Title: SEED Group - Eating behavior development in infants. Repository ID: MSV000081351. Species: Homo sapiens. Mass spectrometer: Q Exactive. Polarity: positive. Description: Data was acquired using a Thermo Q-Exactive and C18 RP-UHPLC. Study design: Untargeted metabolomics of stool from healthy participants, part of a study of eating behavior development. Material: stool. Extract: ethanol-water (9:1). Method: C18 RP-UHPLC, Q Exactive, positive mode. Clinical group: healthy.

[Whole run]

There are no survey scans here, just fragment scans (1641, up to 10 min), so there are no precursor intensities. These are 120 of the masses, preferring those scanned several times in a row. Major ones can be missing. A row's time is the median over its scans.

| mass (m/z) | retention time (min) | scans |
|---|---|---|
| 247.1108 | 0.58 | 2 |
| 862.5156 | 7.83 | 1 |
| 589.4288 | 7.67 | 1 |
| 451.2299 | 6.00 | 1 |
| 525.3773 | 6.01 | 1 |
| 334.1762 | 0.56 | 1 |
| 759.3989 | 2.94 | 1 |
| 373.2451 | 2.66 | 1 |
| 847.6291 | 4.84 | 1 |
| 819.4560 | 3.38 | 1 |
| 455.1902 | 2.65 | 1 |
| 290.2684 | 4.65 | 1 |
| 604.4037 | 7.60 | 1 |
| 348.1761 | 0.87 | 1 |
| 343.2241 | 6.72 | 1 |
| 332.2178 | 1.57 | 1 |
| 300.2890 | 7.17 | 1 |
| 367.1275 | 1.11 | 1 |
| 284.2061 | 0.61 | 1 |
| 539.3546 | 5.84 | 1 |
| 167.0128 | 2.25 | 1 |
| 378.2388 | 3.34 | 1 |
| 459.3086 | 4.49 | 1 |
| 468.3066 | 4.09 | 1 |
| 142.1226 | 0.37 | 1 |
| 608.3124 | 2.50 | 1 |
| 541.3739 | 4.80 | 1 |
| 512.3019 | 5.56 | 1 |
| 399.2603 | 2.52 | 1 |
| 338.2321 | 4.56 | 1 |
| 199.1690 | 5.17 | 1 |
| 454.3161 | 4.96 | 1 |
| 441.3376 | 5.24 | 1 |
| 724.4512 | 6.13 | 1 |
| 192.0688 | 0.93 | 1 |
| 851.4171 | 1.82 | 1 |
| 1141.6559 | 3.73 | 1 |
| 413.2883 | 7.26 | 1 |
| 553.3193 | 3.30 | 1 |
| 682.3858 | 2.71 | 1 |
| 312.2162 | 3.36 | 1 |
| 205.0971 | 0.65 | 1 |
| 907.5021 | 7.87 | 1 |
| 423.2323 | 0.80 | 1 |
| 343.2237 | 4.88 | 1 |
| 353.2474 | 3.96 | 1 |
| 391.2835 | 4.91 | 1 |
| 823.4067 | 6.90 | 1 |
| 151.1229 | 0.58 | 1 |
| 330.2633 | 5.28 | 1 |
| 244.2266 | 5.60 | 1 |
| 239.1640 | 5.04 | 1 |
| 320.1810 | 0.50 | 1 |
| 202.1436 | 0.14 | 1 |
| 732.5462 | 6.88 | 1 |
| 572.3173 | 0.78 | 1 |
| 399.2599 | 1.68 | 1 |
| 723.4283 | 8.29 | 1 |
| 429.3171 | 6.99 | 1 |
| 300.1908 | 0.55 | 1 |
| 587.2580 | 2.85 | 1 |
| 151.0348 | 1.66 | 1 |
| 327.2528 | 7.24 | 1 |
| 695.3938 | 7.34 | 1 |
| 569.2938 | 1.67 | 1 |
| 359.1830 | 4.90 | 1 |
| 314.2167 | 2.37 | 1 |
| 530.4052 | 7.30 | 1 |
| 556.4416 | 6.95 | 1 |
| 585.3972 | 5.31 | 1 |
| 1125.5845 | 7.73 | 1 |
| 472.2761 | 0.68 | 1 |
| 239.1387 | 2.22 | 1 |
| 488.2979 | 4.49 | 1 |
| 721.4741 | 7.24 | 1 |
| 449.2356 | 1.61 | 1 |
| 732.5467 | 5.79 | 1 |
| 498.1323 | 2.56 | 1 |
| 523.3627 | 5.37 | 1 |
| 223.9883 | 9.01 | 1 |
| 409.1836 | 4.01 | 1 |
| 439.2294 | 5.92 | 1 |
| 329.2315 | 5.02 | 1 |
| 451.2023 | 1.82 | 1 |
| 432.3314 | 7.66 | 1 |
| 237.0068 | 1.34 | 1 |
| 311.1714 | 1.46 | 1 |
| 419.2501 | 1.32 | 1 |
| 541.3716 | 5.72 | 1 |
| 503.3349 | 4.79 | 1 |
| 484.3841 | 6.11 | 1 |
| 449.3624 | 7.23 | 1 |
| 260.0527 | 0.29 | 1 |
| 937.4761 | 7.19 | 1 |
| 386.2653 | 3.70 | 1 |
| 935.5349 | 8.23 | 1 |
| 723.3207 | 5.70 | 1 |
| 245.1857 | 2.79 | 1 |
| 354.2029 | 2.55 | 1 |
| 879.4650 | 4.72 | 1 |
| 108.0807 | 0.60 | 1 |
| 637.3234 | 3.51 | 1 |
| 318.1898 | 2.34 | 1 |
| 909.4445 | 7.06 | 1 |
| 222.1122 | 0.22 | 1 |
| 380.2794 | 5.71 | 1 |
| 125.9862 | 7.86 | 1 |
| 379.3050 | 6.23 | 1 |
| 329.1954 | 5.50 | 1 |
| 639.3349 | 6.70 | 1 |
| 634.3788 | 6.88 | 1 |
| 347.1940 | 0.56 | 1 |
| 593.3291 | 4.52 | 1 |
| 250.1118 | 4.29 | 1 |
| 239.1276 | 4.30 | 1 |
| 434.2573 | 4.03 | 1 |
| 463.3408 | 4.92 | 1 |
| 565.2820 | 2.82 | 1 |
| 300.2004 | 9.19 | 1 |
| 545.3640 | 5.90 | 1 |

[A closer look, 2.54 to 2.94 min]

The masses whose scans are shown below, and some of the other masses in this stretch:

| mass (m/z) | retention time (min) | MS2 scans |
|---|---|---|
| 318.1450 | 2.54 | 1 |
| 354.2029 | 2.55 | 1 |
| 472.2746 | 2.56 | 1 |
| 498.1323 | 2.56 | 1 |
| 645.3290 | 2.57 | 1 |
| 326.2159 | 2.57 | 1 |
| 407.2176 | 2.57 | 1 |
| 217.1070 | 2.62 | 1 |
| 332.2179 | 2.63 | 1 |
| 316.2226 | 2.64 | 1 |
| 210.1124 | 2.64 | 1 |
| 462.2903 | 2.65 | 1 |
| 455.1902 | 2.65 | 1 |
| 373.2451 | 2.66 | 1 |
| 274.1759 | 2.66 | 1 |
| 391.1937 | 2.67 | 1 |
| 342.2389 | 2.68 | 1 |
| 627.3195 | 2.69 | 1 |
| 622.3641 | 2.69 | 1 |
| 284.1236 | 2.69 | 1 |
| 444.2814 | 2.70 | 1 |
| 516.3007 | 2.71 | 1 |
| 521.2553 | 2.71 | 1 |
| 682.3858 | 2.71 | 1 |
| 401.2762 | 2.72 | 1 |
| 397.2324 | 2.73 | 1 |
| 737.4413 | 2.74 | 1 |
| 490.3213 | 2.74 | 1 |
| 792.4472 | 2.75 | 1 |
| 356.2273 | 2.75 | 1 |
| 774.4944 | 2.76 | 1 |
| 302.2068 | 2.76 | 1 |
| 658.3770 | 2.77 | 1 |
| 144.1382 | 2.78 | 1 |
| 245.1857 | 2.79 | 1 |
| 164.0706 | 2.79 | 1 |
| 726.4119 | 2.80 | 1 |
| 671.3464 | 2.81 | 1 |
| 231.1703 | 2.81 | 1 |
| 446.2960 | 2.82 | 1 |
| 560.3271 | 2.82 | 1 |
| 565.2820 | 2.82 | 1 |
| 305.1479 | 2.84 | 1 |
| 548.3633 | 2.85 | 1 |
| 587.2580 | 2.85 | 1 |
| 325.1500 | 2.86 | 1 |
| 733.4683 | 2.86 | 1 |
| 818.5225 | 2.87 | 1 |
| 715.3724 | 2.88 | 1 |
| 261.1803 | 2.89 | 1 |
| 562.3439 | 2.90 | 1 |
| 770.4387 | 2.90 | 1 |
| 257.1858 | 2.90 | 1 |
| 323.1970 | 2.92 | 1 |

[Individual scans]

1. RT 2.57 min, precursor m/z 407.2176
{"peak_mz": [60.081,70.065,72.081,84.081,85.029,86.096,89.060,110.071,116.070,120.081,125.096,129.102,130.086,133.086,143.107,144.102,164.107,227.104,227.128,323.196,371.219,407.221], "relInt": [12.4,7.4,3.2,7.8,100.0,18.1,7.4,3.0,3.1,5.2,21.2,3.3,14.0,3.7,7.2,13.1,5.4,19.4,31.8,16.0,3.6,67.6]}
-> Low-mass fragments fit 164.107 C10H14NO+, 144.102 C7H14NO2+, 143.107 C8H15O2+, 130.086 C6H12NO2+, 125.096 C8H13O+, 120.081 C8H10N+, 89.060 C4H9O2+, 86.096 C5H12N+, 85.029 C4H5O2+, 84.081 C5H10N+, 70.065 C4H8N+, 60.081 C3H10N+. Commonly read as 86.096 (leucine or isoleucine immonium), 85.029 (the acylcarnitine marker), though other structures fit. Formula candidates: C21H31N2O6+ 0.45.

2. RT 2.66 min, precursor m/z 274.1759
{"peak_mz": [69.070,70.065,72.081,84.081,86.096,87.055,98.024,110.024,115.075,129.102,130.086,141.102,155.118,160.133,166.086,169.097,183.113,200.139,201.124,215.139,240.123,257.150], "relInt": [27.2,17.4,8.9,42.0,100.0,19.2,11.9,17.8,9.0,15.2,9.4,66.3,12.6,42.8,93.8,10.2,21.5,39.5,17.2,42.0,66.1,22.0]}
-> C12H24N3O4+; most likely C12H23N3O4 as [M+H]+. No structure assigned. Confidence 1.00. Class: Carboxylic acids and derivatives.
Structure candidates for C12H23N3O4 [M+H]+, most likely first:
CCOC(=O)C(NC(=O)C(N)CC(N)=O)C(C)CC (in silico), p=0.15
CCOC(=O)C(CC(C)C)NC(=O)C(N)CC(N)=O, p=0.08
something else, p=0.77
Peak assignments:
69.070 C5H9+
70.065 C4H8N+
72.081 C4H10N+
84.081 C5H10N+
86.096 C5H12N+
87.055 C3H7N2O+
98.024 C4H4NO2+
110.024 C5H4NO2+
115.075 C6H11O2+
129.102 C6H13N2O+
130.086 C6H12NO2+
141.102 C7H13N2O+
155.118 C8H15N2O+
160.133 C8H18NO2+
166.086 C9H12NO2+
169.097 C8H13N2O2+
183.113 C9H15N2O2+ (C3H9NO2 lost)
200.139 C9H18N3O2+ (C3H6O2 lost)
201.124 C9H17N2O3+ (C3H7NO lost)
215.139 C10H19N2O3+ (C2H5NO lost)
257.150 C12H21N2O4+ (NH3 lost)

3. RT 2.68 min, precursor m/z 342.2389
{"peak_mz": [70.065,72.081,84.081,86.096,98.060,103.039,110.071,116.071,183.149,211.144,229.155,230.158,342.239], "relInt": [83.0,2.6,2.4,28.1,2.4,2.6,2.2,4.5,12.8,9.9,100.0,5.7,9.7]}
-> C17H31N3O4, seen as [M+H]+. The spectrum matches diprotin A, CCC(C)C(N)C(=O)N1CCCC1C(=O)NC(C(=O)O)C(C)CC (MSI level 2). Regioisomers cannot be ruled out by MS2.
Peak assignments:
70.065 C4H8N+
72.081 C4H10N+
84.081 C5H10N+
86.096 C5H12N+
98.060 C5H8NO+
116.071 C5H10NO2+
183.149 C10H19N2O+
211.144 C11H19N2O2+
229.155 C11H21N2O3+
342.239 C17H32N3O4+ precursor

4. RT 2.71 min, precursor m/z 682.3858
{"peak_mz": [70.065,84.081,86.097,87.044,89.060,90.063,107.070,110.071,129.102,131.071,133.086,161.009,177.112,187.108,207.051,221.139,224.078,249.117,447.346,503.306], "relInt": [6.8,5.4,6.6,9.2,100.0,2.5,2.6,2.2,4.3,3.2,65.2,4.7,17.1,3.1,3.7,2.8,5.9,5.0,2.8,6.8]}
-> C28H60NO17+; most likely C28H56O17 as [M+NH4]+. No structure assigned. Confidence 0.92. Class: Organooxygen compounds.
Structure candidates for C28H56O17 [M+NH4]+, most likely first:
OCCOCCOCCOCCOCCOCCOCCOCCOCCOCCOCCOC1OC(CO)C(O)C(O)C1O (in silico), p=0.16
something else, p=0.84
Peak assignments:
87.044 C4H7O2+
89.060 C4H9O2+
133.086 C6H13O3+
161.009 C5H5O6+
177.112 C8H17O4+
503.306 C22H47O12+

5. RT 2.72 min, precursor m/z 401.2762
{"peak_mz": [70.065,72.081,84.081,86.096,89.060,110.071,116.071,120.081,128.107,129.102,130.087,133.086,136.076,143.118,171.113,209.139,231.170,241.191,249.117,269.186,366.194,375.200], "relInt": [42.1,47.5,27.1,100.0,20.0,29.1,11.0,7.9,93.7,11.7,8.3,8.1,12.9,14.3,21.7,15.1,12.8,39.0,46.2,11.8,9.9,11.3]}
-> Low-mass fragments fit 136.076 C8H10NO+, 133.086 C6H13O3+, 130.087 C6H12NO2+, 129.102 C6H13N2O+, 128.107 C7H14NO+, 120.081 C8H10N+, 116.071 C5H10NO2+, 110.071 C5H8N3+, 89.060 C4H9O2+, 86.096 C5H12N+, 84.081 C5H10N+, 72.081 C4H10N+, 70.065 C4H8N+. Commonly read as 110.071 (histidine immonium), 89.060 (polyethylene glycol unit), 86.096 (leucine or isoleucine immonium), though other structures fit.

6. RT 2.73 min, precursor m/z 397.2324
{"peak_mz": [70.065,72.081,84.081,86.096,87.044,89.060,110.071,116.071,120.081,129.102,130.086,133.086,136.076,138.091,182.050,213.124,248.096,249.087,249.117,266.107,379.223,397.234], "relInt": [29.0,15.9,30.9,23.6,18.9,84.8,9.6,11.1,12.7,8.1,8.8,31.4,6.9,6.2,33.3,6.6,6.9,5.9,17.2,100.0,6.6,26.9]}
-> Low-mass fragments fit 138.091 C8H12NO+, 136.076 C8H10NO+, 133.086 C6H13O3+, 130.086 C6H12NO2+, 129.102 C6H13N2O+, 120.081 C8H10N+, 116.071 C5H10NO2+, 110.071 C5H8N3+, 89.060 C4H9O2+, 87.044 C4H7O2+, 86.096 C5H12N+, 84.081 C5H10N+, 72.081 C4H10N+, 70.065 C4H8N+. Commonly read as 133.086 (polyethylene glycol unit), 89.060 (polyethylene glycol unit), 86.096 (leucine or isoleucine immonium), though other structures fit.

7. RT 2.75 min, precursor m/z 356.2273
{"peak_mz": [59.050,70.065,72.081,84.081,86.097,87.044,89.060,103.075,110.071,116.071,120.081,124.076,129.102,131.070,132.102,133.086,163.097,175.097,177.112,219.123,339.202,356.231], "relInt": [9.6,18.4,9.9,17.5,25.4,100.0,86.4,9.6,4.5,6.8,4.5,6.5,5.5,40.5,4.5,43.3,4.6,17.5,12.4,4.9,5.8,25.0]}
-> The ion is C15H34NO8+. Confidence 0.97.
Peak assignments:
59.050 C3H7O+
87.044 C4H7O2+
89.060 C4H9O2+
103.075 C5H11O2+
131.070 C6H11O3+
133.086 C6H13O3+
163.097 C7H15O4+
175.097 C8H15O4+
177.112 C8H17O4+
339.202 C15H31O8+ (NH3 lost)
356.231 C15H34NO8+ precursor

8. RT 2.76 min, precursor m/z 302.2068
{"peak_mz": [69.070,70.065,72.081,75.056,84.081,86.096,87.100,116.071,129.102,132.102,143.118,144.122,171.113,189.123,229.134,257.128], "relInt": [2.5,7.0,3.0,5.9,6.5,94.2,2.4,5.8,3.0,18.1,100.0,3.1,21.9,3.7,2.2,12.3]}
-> C14H28N3O4+; most likely C14H27N3O4 as [M+H]+. No structure assigned. Confidence 0.98.
Structure candidates for C14H27N3O4 [M+H]+, most likely first:
Gly-Ile-Ile, CCC(C)C(NC(=O)C(NC(=O)CN)C(C)CC)C(=O)O, p=0.17
Gly-Leu-Ile, CCC(C)C(NC(=O)C(CC(C)C)NC(=O)CN)C(=O)O, p=0.05
Gly-Ile-Leu, CCC(C)C(NC(=O)CN)C(=O)NC(CC(C)C)C(=O)O, p=0.04
something else, p=0.74
Peak assignments:
70.065 C4H8N+
75.056 C2H7N2O+
84.081 C5H10N+
86.096 C5H12N+
116.071 C5H10NO2+
132.102 C6H14NO2+
143.118 C7H15N2O+
171.113 C8H15N2O2+

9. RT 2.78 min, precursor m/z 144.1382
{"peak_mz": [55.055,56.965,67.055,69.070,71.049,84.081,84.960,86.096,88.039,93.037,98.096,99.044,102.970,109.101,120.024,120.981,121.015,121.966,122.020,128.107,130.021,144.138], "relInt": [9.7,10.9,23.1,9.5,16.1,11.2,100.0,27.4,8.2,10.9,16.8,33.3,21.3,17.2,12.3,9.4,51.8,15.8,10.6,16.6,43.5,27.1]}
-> The ion is C8H18NO+. Much of the strong signal is not assigned to this ion.

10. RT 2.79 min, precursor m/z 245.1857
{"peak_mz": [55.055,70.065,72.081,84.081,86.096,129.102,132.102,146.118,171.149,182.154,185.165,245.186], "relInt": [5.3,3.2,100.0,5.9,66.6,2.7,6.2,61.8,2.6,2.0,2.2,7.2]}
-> C12H25N2O3+; most likely C12H24N2O3 as [M+H]+. No structure assigned. Confidence 1.00. Class: Carboxylic acids and derivatives.
Peak assignments:
55.055 C4H7+
72.081 C4H10N+
84.081 C5H10N+
86.096 C5H12N+
132.102 C6H14NO2+
146.118 C7H16NO2+ (C5H9NO lost)
245.186 C12H25N2O3+ precursor

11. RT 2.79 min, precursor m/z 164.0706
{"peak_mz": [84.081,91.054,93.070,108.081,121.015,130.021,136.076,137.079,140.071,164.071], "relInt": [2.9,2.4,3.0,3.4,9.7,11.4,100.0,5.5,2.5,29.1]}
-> The ion is C9H10NO2+. Confidence 0.99.
Peak assignments:
136.076 C8H10NO+ (CO lost)
164.071 C9H10NO2+ precursor

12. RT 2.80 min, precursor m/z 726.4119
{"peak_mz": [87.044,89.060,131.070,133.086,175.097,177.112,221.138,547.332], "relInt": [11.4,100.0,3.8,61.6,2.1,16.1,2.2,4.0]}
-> C30H64NO18+; most likely C30H60O18 as [M+NH4]+. No structure assigned. Confidence 0.91. Class: Organooxygen compounds.
Structure candidates for C30H60O18 [M+NH4]+, most likely first:
OCCOCCOCCOCCOCCOCCOCCOCCOCCOCCOCCOCCOC1OC(CO)C(O)C(O)C1O (in silico), p=0.18
something else, p=0.82
Peak assignments:
87.044 C4H7O2+
89.060 C4H9O2+
133.086 C6H13O3+
177.112 C8H17O4+
547.332 C24H51O13+

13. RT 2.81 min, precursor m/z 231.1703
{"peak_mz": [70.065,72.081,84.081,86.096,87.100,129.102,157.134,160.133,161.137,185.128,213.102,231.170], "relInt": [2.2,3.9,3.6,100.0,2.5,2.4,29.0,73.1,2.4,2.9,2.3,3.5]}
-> C11H23N2O3+; most likely C11H22N2O3 as [M+H]+. No structure assigned. Confidence 0.97. Class: Carboxylic acids and derivatives.
Peak assignments:
86.096 C5H12N+
157.134 C8H17N2O+ (C3H6O2 lost)
160.133 C8H18NO2+ (C3H5NO lost)
231.170 C11H23N2O3+ precursor

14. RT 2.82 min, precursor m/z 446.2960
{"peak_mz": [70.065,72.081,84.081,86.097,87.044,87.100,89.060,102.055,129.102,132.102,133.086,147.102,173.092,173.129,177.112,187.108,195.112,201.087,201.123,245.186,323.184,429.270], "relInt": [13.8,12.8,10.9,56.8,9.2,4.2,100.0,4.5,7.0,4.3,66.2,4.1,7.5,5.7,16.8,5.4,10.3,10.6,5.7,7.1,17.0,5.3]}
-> The ion is C19H44NO10+. Confidence 0.99. Class: Organooxygen compounds.
Peak assignments:
87.044 C4H7O2+
89.060 C4H9O2+
133.086 C6H13O3+
147.102 C7H15O3+
177.112 C8H17O4+
429.270 C19H41O10+ (NH3 lost)

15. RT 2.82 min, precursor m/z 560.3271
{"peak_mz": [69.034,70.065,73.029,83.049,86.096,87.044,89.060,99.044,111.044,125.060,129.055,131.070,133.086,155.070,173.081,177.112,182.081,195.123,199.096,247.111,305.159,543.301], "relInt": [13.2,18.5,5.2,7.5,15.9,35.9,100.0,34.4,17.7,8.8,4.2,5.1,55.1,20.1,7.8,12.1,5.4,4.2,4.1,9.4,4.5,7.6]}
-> C24H50NO13+; most likely C24H46O13 as [M+NH4]+. No structure assigned. Confidence 0.98.
Peak assignments:
69.034 C4H5O+
73.029 C3H5O2+
83.049 C5H7O+
87.044 C4H7O2+
89.060 C4H9O2+
99.044 C5H7O2+
111.044 C6H7O2+
125.060 C7H9O2+
129.055 C6H9O3+
131.070 C6H11O3+
133.086 C6H13O3+
155.070 C8H11O3+
173.081 C8H13O4+
177.112 C8H17O4+
182.081 C9H12NO3+
195.123 C8H19O5+
199.096 C10H15O4+
247.111 C18H15O+
305.159 C14H25O7+
543.301 C24H47O13+ (NH3 lost)

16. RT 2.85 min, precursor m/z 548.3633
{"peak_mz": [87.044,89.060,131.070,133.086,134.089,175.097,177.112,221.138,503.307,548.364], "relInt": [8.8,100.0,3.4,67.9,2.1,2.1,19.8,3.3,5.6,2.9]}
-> C24H54NO12+; most likely C24H50O12 as [M+NH4]+. No structure assigned. Confidence 0.95. Class: Organooxygen compounds.
Structure candidates for C24H50O12 [M+NH4]+, most likely first:
CCOCCOCCOCCOCCOCCOCCOCCOCCOCCOCCOCCO (in silico), p=0.13
something else, p=0.87
Peak assignments:
87.044 C4H7O2+
89.060 C4H9O2+
133.086 C6H13O3+
177.112 C8H17O4+
503.307 C22H47O12+ (C2H7N lost)
548.364 C24H54NO12+ precursor

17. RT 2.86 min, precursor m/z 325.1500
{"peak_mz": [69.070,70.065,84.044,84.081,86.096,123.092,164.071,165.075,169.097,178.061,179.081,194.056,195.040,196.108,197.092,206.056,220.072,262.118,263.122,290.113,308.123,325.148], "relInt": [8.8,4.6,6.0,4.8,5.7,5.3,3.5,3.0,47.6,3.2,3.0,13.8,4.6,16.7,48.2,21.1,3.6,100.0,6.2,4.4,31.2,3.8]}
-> The ion is C14H21N4O5+. Confidence 0.97. Class: Carboxylic acids and derivatives.
Peak assignments:
69.070 C5H9+
70.065 C4H8N+
84.044 C4H6NO+
84.081 C5H10N+
86.096 C5H12N+
123.092 C7H11N2+
169.097 C8H13N2O2+
194.056 C8H8N3O3+
195.040 C8H7N2O4+
196.108 C9H14N3O2+
197.092 C9H13N2O3+
206.056 C9H8N3O3+
262.118 C13H16N3O3+ (CH5NO2 lost)
290.113 C14H16N3O4+ (H2O + NH3 lost)
308.123 C14H18N3O5+ (NH3 lost)
325.148 C14H21N4O5+ precursor

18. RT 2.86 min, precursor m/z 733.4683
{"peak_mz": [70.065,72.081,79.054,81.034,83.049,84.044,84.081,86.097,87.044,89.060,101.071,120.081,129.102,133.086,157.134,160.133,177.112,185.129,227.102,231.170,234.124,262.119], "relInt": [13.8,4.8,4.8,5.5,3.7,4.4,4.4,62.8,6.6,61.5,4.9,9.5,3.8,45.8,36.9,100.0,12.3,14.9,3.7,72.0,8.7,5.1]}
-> Low-mass fragments fit 160.133 C8H18NO2+, 157.134 C8H17N2O+, 133.086 C6H13O3+, 120.081 C8H10N+, 89.060 C4H9O2+, 87.044 C4H7O2+, 86.097 C5H12N+, 81.034 C5H5O+, 70.065 C4H8N+. Commonly read as 133.086 (polyethylene glycol unit), 89.060 (polyethylene glycol unit), 86.097 (leucine or isoleucine immonium), though other structures fit.

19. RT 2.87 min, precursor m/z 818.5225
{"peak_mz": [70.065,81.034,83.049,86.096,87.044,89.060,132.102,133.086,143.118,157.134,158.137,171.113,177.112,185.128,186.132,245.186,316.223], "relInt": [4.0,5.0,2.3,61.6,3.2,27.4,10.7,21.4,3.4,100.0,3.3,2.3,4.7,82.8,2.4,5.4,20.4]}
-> Low-mass fragments fit 157.134 C8H17N2O+, 133.086 C6H13O3+, 132.102 C6H14NO2+, 89.060 C4H9O2+, 86.096 C5H12N+, 81.034 C5H5O+. Commonly read as 133.086 (polyethylene glycol unit), 89.060 (polyethylene glycol unit), 86.096 (leucine or isoleucine immonium), though other structures fit.

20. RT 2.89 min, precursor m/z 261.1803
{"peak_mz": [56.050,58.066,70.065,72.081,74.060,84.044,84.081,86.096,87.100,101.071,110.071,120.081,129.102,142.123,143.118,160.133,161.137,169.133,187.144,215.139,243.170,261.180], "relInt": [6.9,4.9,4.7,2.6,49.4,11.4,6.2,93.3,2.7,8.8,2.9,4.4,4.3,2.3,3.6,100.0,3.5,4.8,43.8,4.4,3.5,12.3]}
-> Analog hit: Thr-Ile | CCC(C)C(NC(=O)C(N)C(C)O)C(=O)O | [M+H]+ | delta +28.0313 | +C2H4. Likely C12H24N2O4, observed as [M+H]+. The scaffold is a hypothesis.
Peak assignments:
56.050 C3H6N+
58.066 C3H8N+
70.065 C4H8N+
72.081 C4H10N+
74.060 C3H8NO+
84.044 C4H6NO+
84.081 C5H10N+
86.096 C5H12N+
101.071 C4H9N2O+
120.081 C8H10N+
129.102 C6H13N2O+
142.123 C8H16NO+
143.118 C7H15N2O+
160.133 C8H18NO2+
169.133 C9H17N2O+ (C3H8O3 lost)
187.144 C9H19N2O2+ (C3H6O2 lost)
215.139 C10H19N2O3+ (C2H6O lost)
243.170 C12H23N2O3+ (H2O lost)
261.180 C12H25N2O4+ precursor

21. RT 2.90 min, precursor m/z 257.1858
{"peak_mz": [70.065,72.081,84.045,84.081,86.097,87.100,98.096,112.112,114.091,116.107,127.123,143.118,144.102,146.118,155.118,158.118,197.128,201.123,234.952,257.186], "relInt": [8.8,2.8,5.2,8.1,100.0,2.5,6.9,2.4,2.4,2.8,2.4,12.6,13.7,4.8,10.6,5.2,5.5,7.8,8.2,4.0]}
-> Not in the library, but it fragments like H-Leu-Ile-OH (CCC(C)C(NC(=O)C(N)CC(C)C)C(=O)O) offset by +12.0000 = +C. Formula C13H24N2O3, [M+H]+. The link is tentative.
Peak assignments:
70.065 C4H8N+
72.081 C4H10N+
84.081 C5H10N+
86.097 C5H12N+
98.096 C6H12N+
144.102 C7H14NO2+
146.118 C7H16NO2+
158.118 C8H16NO2+ (C5H9NO lost)
257.186 C13H25N2O3+ precursor

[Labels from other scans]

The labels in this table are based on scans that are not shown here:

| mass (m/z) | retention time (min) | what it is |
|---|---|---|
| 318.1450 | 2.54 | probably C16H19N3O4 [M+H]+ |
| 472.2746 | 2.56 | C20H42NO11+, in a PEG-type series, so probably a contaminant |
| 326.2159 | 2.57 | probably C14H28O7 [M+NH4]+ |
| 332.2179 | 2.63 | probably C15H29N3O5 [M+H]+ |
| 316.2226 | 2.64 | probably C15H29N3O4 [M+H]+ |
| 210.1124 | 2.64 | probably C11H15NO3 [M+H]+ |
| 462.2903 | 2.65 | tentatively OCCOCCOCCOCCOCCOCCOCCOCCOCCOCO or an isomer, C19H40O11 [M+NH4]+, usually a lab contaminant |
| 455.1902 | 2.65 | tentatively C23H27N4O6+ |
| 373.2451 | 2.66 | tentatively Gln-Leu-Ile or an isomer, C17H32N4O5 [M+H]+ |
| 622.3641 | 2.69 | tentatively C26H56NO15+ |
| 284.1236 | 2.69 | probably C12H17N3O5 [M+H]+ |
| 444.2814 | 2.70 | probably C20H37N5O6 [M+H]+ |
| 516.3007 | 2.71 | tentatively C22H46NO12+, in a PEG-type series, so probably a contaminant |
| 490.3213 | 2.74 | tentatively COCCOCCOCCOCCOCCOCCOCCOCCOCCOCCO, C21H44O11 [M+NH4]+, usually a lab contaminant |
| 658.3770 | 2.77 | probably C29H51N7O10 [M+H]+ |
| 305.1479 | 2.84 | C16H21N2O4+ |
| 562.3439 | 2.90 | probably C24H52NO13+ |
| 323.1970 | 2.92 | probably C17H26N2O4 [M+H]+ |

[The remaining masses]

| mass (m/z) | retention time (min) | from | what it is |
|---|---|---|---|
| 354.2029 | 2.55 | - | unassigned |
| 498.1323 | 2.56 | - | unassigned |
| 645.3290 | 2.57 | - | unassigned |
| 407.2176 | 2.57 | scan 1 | unassigned |
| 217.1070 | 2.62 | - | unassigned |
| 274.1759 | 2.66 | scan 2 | probably C12H23N3O4 [M+H]+ |
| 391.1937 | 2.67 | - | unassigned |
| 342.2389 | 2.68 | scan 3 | putatively diprotin A or an isomer, C17H31N3O4 [M+H]+ |
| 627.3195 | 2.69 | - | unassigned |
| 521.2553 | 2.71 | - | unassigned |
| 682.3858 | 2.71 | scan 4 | probably C28H56O17 [M+NH4]+ |
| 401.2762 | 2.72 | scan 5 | unassigned |
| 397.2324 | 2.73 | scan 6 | unassigned |
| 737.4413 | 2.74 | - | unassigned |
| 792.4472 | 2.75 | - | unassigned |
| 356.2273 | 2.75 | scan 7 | C15H34NO8+ |
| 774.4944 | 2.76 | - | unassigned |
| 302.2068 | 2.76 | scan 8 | probably C14H27N3O4 [M+H]+ |
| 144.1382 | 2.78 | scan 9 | probably C8H18NO+ (the spectrum may be mixed) |
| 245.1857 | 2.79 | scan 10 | probably C12H24N2O3 [M+H]+ |
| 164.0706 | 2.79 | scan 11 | C9H10NO2+ |
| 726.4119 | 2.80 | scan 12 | probably C30H60O18 [M+NH4]+ |
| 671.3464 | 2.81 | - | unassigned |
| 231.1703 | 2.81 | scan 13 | probably C11H22N2O3 [M+H]+ |
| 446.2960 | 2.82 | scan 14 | C19H44NO10+ |
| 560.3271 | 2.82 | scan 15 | probably C24H46O13 [M+NH4]+, in a PEG-type series, so probably a contaminant |
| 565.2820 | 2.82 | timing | probably [M+Na]+ of the molecule that gives 560.3271 (C24H46O13), in a PEG-type series, so probably a contaminant |
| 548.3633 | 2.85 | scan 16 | probably C24H50O12 [M+NH4]+, in a PEG-type series, so probably a contaminant |
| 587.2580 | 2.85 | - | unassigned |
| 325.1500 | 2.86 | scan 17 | C14H21N4O5+ |
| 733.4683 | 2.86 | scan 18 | unassigned |
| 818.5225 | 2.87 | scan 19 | unassigned |
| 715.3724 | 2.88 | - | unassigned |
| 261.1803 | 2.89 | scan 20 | probably C12H24N2O4 [M+H]+ |
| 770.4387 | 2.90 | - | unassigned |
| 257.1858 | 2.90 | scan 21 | probably C13H24N2O3 [M+H]+ |

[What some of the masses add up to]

- At 2.82 min, 2 masses probably come from one molecule, C24H46O13, in a PEG-type series, so probably a contaminant: 560.3271 [M+NH4]+ and 565.2820 [M+Na]+.